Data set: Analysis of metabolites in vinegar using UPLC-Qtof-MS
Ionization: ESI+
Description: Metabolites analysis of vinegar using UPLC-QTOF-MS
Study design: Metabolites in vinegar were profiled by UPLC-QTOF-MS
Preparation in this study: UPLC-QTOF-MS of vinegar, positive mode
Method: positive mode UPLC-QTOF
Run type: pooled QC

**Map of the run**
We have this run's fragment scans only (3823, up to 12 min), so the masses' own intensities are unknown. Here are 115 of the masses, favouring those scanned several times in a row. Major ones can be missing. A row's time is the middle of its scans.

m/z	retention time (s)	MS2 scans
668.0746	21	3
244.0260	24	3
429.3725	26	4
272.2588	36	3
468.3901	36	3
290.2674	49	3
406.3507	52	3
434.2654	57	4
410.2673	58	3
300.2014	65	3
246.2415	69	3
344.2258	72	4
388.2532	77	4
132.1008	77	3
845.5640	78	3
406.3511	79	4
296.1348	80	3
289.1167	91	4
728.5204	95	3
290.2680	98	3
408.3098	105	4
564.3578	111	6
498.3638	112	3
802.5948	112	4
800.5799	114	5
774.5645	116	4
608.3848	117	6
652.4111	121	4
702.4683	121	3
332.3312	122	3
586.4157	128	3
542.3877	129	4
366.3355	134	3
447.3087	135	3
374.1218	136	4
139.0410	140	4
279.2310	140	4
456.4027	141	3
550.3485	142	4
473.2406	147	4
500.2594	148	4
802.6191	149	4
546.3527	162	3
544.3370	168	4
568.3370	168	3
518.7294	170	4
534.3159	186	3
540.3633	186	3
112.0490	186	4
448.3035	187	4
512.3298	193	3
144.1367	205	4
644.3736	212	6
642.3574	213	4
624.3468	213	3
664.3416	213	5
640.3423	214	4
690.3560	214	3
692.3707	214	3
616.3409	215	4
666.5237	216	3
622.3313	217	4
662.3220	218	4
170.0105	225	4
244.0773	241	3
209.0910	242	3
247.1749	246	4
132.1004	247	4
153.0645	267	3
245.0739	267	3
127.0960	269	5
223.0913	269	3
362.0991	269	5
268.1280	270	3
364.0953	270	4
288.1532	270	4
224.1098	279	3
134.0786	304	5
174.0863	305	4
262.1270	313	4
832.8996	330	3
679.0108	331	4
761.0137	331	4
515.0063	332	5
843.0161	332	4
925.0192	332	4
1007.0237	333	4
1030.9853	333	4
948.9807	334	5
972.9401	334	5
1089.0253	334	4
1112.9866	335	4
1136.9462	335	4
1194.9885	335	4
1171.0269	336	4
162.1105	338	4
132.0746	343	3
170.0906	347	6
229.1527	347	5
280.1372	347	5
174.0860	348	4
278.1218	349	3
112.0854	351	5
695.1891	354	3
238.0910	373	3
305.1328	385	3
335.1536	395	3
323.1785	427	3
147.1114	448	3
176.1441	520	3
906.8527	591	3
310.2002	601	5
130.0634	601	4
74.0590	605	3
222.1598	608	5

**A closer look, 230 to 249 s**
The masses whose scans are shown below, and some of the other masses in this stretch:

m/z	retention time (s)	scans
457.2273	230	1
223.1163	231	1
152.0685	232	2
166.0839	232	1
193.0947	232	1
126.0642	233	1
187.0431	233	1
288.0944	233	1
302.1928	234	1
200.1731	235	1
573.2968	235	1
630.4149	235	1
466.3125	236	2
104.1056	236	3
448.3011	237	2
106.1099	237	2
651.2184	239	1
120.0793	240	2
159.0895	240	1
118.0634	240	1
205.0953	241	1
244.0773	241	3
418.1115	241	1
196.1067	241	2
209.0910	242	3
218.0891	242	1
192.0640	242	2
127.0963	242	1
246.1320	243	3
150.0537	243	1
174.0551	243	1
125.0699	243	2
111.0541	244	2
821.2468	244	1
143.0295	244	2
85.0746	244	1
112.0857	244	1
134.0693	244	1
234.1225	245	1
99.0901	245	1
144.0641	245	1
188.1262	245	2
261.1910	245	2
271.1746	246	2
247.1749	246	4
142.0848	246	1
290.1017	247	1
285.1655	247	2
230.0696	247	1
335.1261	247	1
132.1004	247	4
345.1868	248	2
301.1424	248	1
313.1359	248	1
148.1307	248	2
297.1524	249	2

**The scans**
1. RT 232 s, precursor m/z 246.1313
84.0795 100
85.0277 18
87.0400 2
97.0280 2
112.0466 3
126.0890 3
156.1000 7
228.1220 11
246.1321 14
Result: Ion formula C11H20NO5+; adduct and structure open. (p = 0.99).
Assigned peaks:
- 84.0795: C5H10N+ (C6H10O5 lost)
- 85.0277: C4H5O2+ (C7H15NO3 lost)
- 156.1000: C8H14NO2+ (C3H6O3 lost)
- 228.1220: C11H18NO4+ (H2O lost)
- 246.1321: C11H20NO5+ precursor

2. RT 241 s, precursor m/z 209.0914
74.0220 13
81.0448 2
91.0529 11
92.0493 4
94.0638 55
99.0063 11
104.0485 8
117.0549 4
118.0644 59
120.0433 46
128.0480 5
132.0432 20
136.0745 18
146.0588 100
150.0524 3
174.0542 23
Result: Putatively Kynurenine (C10H12N2O3, [M+H]+): Nc1ccccc1C(=O)CC(N)C(=O)O. Compound class: Organooxygen compounds.
Assigned peaks:
- 74.0220: C2H4NO2+ (C8H9NO lost)
- 91.0529: C7H7+ (C3H6N2O3 lost)
- 92.0493: C6H6N+ (*c1ccccc1N)
- 94.0638: C6H8N+ (*c1ccccc1N)
- 99.0063: C4H3O3+ (C6H10N2 lost)
- 104.0485: C7H6N+ (C3H7NO3 lost)
- 117.0549: C5H9O3+ (C5H4N2 lost)
- 118.0644: C8H8N+ (C2H5NO3 lost)
- 120.0433: C7H6NO+ (*C(=O)c1ccccc1N)
- 128.0480: C9H6N+
- 132.0432: C8H6NO+ (C2H7NO2 lost)
- 136.0745: C8H10NO+ (*CC(=O)c1ccccc1N)
- 146.0588: C9H8NO+ (CH5NO2 lost)
- 150.0524: C8H8NO2+ (C2H5NO lost)
- 174.0542: C10H8NO2+ (H2O + NH3 lost)

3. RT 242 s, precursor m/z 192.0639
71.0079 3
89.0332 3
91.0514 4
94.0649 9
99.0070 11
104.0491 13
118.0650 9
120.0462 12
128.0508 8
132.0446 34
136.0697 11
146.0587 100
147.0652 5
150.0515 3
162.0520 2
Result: Likely formula C10H9NO3 ([M+H]+, ion C10H10NO3+). (p = 0.84).
Assigned peaks:
- 94.0649: C6H8N+ (C4H2O3 lost)
- 99.0070: C4H3O3+ (C6H7N lost)
- 104.0491: C7H6N+ (C3H4O3 lost)
- 118.0650: C8H8N+ (C2H2O3 lost)
- 132.0446: C8H6NO+ (C2H4O2 lost)
- 146.0587: C9H8NO+ (CH2O2 lost)

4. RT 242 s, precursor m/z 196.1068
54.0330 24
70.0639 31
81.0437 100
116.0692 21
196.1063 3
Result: Likely 1-(1H-imidazol-5-ylmethyl)pyrrolidine-2-carboxylic acid, O=C(O)C1CCCN1Cc1cnc[nH]1 (C9H13N3O2, [M+H]+). (p = 0.74). Class: Carboxylic acids and derivatives.
Assigned peaks:
- 54.0330: C3H4N+ (C6H10N2O2 lost)
- 70.0639: C4H8N+ pyrrolinium (proline/pyrrolidine immonium)
- 81.0437: C4H5N2+ (*Cc1cnc[nH]1)
- 116.0692: C5H10NO2+ (*N1CCCC1C(=O)O)
- 196.1063: C9H14N3O2+ precursor
Structure candidates for C9H13N3O2 [M+H]+, most likely first:
- 1-(1H-imidazol-5-ylmethyl)pyrrolidine-2-carboxylic acid, O=C(O)C1CCCN1Cc1cnc[nH]1, p=74%
- none of these, p=26%

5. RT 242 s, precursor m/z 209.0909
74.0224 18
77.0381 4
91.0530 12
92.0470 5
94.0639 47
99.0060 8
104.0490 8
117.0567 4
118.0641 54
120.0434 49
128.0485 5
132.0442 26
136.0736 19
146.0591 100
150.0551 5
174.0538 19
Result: Level 2: Kynurenine | C10H12N2O3 | [M+H]+ | Nc1ccccc1C(=O)CC(N)C(=O)O. Compound class: Organooxygen compounds.
Assigned peaks:
- 74.0224: C2H4NO2+ (C8H9NO lost)
- 77.0381: C6H5+ phenyl
- 91.0530: C7H7+ (C3H6N2O3 lost)
- 94.0639: C6H8N+ (*c1ccccc1N)
- 99.0060: C4H3O3+ (C6H10N2 lost)
- 104.0490: C7H6N+ (C3H7NO3 lost)
- 118.0641: C8H8N+ (C2H5NO3 lost)
- 120.0434: C7H6NO+ (*C(=O)c1ccccc1N)
- 128.0485: C9H6N+
- 132.0442: C8H6NO+ (C2H7NO2 lost)
- 136.0736: C8H10NO+ (*CC(=O)c1ccccc1N)
- 146.0591: C9H8NO+ (CH5NO2 lost)
- 150.0551: C8H8NO2+ (C2H5NO lost)
- 174.0538: C10H8NO2+ (H2O + NH3 lost)

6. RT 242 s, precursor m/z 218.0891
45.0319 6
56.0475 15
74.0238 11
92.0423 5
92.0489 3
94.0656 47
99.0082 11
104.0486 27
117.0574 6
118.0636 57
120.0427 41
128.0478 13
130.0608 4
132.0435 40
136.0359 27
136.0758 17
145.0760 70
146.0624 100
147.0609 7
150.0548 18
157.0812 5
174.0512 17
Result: Comes out with scan 4, and the two masses fit one molecule, C9H13N3O2, as [M+H]+ there and [M+Na]+ here. The ion is then C9H13N3NaO2+.
Assigned peaks:
- 56.0475: C3H6N+ (C6H7N2NaO2 lost)
- 74.0238: C2H4NO2+ (C7H9N2Na lost)
- 94.0656: C6H8N+ (C3H5N2NaO2 lost)
- 104.0486: C7H6N+ (C2H7N2NaO2 lost)
- 132.0435: C8H6NO+
- 136.0359: C5H7NNaO2+ (C4H6N2 lost)
- 136.0758: C8H10NO+ (CH3N2NaO lost)
- 145.0760: C9H9N2+
- 150.0548: C8H8NO2+ (CH5N2Na lost)
- 174.0512: C8H9NNaO2+ (CH4N2 lost)

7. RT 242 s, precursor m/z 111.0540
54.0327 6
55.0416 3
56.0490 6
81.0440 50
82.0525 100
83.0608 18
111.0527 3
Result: Likely formula C5H6N2O ([M+H]+, ion C5H7N2O+). (p = 1.00). Class: Azoles.
Assigned peaks:
- 54.0327: C3H4N+ (C2H3NO lost)
- 56.0490: C3H6N+ (C2HNO lost)
- 81.0440: C4H5N2+ (CH2O lost)
- 83.0608: C4H7N2+ (CO lost)
- 111.0527: C5H7N2O+ precursor
Structure candidates for C5H6N2O [M+H]+, most likely first:
- Imidazole-4-acetaldehyde, O=CCc1c[nH]cn1, p=49%
- none of these, p=51%

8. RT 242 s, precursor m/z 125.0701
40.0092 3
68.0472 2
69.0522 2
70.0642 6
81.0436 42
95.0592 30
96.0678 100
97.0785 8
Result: Likely formula C6H8N2O ([M+H]+, ion C6H9N2O+). (p = 0.95). Class: Azoles.
Assigned peaks:
- 70.0642: C4H8N+ (C2HNO lost)
- 81.0436: C4H5N2+ (C2H4O lost)
- 95.0592: C5H7N2+ (CH2O lost)
Structure candidates for C6H8N2O [M+H]+, most likely first:
- 2-(3-methylimidazol-4-yl)acetaldehyde, Cn1cncc1CC=O, p=22%
- Cn1cnc(CC=O)c1, p=19%
- 4-methylpyrazine-1-carbaldehyde, CN1C=CN(C=O)C=C1, p=3%
- none of these, p=56%

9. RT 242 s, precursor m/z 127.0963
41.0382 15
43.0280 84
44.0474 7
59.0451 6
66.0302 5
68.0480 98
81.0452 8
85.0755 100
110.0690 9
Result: Likely formula C5H10N4 ([M+H]+, ion C5H11N4+). (p = 0.98). Class: Organonitrogen compounds.
Assigned peaks:
- 41.0382: C3H5+ (C2H6N4 lost)
- 44.0474: C2H6N+ (C3H5N3 lost)
- 68.0480: C4H6N+ (CH5N3 lost)
- 81.0452: C4H5N2+ (CH6N2 lost)
- 85.0755: C4H9N2+ (CH2N2 lost)
- 110.0690: C5H8N3+ (NH3 lost)
Structure candidates for C5H10N4 [M+H]+, most likely first:
- 2-(3-cyanopropyl)guanidine, N#CCCCN=C(N)N, p=31%
- CC1CC=NN1C(=N)N (in silico), p=3%
- none of these, p=66%

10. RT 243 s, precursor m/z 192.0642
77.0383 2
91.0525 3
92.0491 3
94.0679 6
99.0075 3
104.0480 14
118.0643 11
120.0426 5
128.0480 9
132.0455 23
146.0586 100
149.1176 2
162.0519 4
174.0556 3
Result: Likely formula C10H9NO3 ([M+H]+, ion C10H10NO3+). A better scan would help confirm this. (p = 0.82).
Assigned peaks:
- 104.0480: C7H6N+ (C3H4O3 lost)
- 118.0643: C8H8N+ (C2H2O3 lost)
- 120.0426: C7H6NO+ (C3H4O2 lost)
- 128.0480: C9H6N+ (CH2O2 + H2O lost)
- 146.0586: C9H8NO+ (CH2O2 lost)

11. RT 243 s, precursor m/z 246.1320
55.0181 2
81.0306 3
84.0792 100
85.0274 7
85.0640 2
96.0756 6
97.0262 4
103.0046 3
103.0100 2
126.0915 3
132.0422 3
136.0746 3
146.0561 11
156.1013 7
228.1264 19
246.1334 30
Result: Ion formula C11H20NO5+; adduct and structure open. (p = 0.99).
Assigned peaks:
- 84.0792: C5H10N+ (C6H10O5 lost)
- 85.0274: C4H5O2+ (C7H15NO3 lost)
- 97.0262: C5H5O2+ (C6H15NO3 lost)
- 156.1013: C8H14NO2+ (C3H6O3 lost)
- 246.1334: C11H20NO5+ precursor

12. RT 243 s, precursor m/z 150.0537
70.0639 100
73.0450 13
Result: Ion formula probably C8H8NO2+. Possibly formed in the source.

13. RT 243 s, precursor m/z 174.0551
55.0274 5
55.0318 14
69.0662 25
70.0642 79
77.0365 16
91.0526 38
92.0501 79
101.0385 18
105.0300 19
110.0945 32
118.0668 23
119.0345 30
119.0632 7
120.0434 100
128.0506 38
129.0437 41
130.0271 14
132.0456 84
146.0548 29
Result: Losses from the precursor: C2H2O to 132.0456, CH2O2 to 128.0506. Tentative formulas, best first: C7H12NO2S+, score 0.37. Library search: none.

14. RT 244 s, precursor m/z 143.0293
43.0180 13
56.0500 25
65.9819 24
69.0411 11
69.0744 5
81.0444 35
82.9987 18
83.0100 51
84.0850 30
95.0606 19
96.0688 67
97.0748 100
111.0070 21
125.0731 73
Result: Fragments with one fitting formula: 95.0606 C5H7N2+, 56.0500 C3H6N+, 43.0180 C2H3O+. No formula scored well. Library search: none.

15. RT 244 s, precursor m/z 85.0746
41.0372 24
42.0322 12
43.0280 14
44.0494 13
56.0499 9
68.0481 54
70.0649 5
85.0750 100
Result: Ion formula C4H9N2+; adduct and structure open. (p = 1.00).
Assigned peaks:
- 41.0372: C3H5+ (CH4N2 lost)
- 42.0322: C2H4N+ (C2H5N lost)
- 44.0494: C2H6N+ (C2H3N lost)
- 56.0499: C3H6N+ (CH3N lost)
- 68.0481: C4H6N+ (NH3 lost)
- 85.0750: C4H9N2+ precursor

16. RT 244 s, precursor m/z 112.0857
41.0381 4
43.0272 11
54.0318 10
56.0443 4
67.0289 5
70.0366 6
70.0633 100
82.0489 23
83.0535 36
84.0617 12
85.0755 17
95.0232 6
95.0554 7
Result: Likely formula C5H9N3 ([M+H]+, ion C5H10N3+). (p = 0.85).
Assigned peaks:
- 54.0318: C3H4N+ (C2H6N2 lost)
- 67.0289: C3H3N2+ (C2H7N lost)
- 70.0633: C4H8N+ (CH2N2 lost)
- 85.0755: C4H9N2+ (HCN lost)

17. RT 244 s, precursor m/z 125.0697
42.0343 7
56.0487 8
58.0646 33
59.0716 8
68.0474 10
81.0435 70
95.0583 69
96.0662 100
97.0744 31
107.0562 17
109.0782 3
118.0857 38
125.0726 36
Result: Likely formula C6H8N2O ([M+H]+, ion C6H9N2O+). (p = 0.81).
Assigned peaks:
- 42.0343: C2H4N+ (C4H5NO lost)
- 56.0487: C3H6N+ (C3H3NO lost)
- 58.0646: C3H8N+ (C3HNO lost)
- 68.0474: C4H6N+ (C2H3NO lost)
- 81.0435: C4H5N2+ (C2H4O lost)
- 95.0583: C5H7N2+ (CH2O lost)
- 97.0744: C5H9N2+ (CO lost)

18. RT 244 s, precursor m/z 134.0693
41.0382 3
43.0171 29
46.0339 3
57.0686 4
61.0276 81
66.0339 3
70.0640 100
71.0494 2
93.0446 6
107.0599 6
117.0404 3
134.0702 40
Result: Elutes with scan 16, and the two masses fit one molecule, C5H9N3, as [M+H]+ there and [M+Na]+ here. That would make the ion C5H9N3Na+.
Assigned peaks:
- 70.0640: C4H8N+ (CHN2Na lost)
- 93.0446: C5H5N2+

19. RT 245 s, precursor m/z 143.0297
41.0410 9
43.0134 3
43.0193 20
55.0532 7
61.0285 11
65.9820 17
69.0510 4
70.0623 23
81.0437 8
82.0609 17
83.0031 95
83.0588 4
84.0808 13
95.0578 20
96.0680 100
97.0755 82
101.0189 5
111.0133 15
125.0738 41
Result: Fragments with one fitting formula: 61.0285 C2H5O2+, 43.0193 C2H3O+. No formula scored well. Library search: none.

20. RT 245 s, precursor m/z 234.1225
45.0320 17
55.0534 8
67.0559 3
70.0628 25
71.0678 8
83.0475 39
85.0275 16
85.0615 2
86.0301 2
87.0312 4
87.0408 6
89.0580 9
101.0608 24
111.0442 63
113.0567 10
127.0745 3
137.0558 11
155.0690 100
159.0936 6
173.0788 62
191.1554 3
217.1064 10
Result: Fragments with one fitting formula: 101.0608 C5H9O2+, 89.0580 C4H9O2+, 70.0628 C4H8N+, 55.0534 C4H7+, 45.0320 C2H5O+. No formula scored well. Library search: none.

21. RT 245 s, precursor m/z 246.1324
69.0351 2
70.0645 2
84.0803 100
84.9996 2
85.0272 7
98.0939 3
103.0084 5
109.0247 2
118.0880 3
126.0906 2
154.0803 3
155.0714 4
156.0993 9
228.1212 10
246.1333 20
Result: Ion formula C11H20NO5+; adduct and structure open. (p = 0.99).
Assigned peaks:
- 84.0803: C5H10N+ (C6H10O5 lost)
- 85.0272: C4H5O2+ (C7H15NO3 lost)
- 156.0993: C8H14NO2+ (C3H6O3 lost)
- 228.1212: C11H18NO4+ (H2O lost)
- 246.1333: C11H20NO5+ precursor

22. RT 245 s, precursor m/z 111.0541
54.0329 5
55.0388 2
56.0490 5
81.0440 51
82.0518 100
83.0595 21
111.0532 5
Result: Likely formula C5H6N2O ([M+H]+, ion C5H7N2O+). (p = 1.00). Class: Azoles.
Assigned peaks:
- 54.0329: C3H4N+ (C2H3NO lost)
- 56.0490: C3H6N+ (C2HNO lost)
- 81.0440: C4H5N2+ (CH2O lost)
- 83.0595: C4H7N2+ (CO lost)
- 111.0532: C5H7N2O+ precursor
Structure candidates for C5H6N2O [M+H]+, most likely first:
- Imidazole-4-acetaldehyde, O=CCc1c[nH]cn1, p=49%
- none of these, p=51%

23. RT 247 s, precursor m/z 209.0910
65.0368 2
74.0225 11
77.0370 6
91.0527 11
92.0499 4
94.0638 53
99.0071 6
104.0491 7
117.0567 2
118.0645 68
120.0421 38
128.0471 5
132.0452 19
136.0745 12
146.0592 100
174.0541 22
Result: [M+H]+, C10H12N2O3, Nc1ccccc1C(=O)CC(N)C(=O)O, Kynurenine [level 2] A positional isomer or stereoisomer could give the same spectrum. Belongs to Organic oxygen compounds > Organooxygen compounds.
Assigned peaks:
- 74.0225: C2H4NO2+ (C8H9NO lost)
- 77.0370: C6H5+ phenyl
- 91.0527: C7H7+ (C3H6N2O3 lost)
- 92.0499: C6H6N+ (*c1ccccc1N)
- 94.0638: C6H8N+ (*c1ccccc1N)
- 99.0071: C4H3O3+ (C6H10N2 lost)
- 104.0491: C7H6N+ (C3H7NO3 lost)
- 118.0645: C8H8N+ (C2H5NO3 lost)
- 120.0421: C7H6NO+ (*C(=O)c1ccccc1N)
- 128.0471: C9H6N+
- 132.0452: C8H6NO+ (C2H7NO2 lost)
- 136.0745: C8H10NO+ (*CC(=O)c1ccccc1N)
- 146.0592: C9H8NO+ (CH5NO2 lost)
- 174.0541: C10H8NO2+ (H2O + NH3 lost)

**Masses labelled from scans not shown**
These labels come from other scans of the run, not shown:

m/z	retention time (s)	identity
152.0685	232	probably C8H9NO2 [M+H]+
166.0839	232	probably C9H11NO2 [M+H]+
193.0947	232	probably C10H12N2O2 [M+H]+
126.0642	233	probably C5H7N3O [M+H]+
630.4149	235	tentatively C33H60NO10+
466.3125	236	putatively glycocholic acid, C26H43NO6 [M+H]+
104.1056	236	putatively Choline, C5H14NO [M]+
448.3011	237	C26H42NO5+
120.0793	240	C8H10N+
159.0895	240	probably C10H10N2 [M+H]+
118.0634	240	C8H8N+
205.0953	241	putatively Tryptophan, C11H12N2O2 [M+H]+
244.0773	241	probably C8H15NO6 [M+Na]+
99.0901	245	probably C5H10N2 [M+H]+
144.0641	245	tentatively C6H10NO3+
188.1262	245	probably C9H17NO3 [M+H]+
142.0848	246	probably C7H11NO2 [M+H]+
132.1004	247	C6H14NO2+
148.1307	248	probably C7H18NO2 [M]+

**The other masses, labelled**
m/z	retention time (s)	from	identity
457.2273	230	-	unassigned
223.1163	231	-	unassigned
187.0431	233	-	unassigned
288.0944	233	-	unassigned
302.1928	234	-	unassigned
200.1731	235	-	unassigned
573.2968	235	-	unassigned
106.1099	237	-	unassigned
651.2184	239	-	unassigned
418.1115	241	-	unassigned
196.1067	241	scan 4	likely 1-(1H-imidazol-5-ylmethyl)pyrrolidine-2-carboxylic acid, C9H13N3O2 [M+H]+
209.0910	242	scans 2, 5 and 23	putatively Kynurenine, C10H12N2O3 [M+H]+
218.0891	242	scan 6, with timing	probably [M+Na]+ of the molecule that gives 196.1067 (C9H13N3O2)
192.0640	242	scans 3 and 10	probably C10H9NO3 [M+H]+
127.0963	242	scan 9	probably C5H10N4 [M+H]+
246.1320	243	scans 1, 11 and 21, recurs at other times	C11H20NO5+ (perhaps background, or a peak's tail)
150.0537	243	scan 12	tentatively C8H8NO2+
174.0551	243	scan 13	unassigned
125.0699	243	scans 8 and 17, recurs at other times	probably C6H8N2O [M+H]+ (perhaps background, or a peak's tail)
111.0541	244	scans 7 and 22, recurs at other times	probably C5H6N2O [M+H]+ (perhaps background, or a peak's tail)
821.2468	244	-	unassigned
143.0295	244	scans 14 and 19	unassigned
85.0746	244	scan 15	C4H9N2+
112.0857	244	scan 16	probably C5H9N3 [M+H]+
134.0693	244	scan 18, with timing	probably [M+Na]+ of the molecule that gives 112.0857 (C5H9N3)
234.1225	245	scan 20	unassigned
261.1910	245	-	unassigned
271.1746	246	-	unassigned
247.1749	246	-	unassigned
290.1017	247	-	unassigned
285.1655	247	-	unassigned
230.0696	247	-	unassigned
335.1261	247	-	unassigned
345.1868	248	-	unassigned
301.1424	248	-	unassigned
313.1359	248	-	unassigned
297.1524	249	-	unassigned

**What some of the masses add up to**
- At 241 s, 2 masses probably come from one molecule, likely 1-(1H-imidazol-5-ylmethyl)pyrrolidine-2-carboxylic acid (C9H13N3O2): 196.1067 [M+H]+ and 218.0891 [M+Na]+.
- At 244 s, 2 masses probably come from one molecule, C5H9N3: 112.0857 [M+H]+ and 134.0693 [M+Na]+.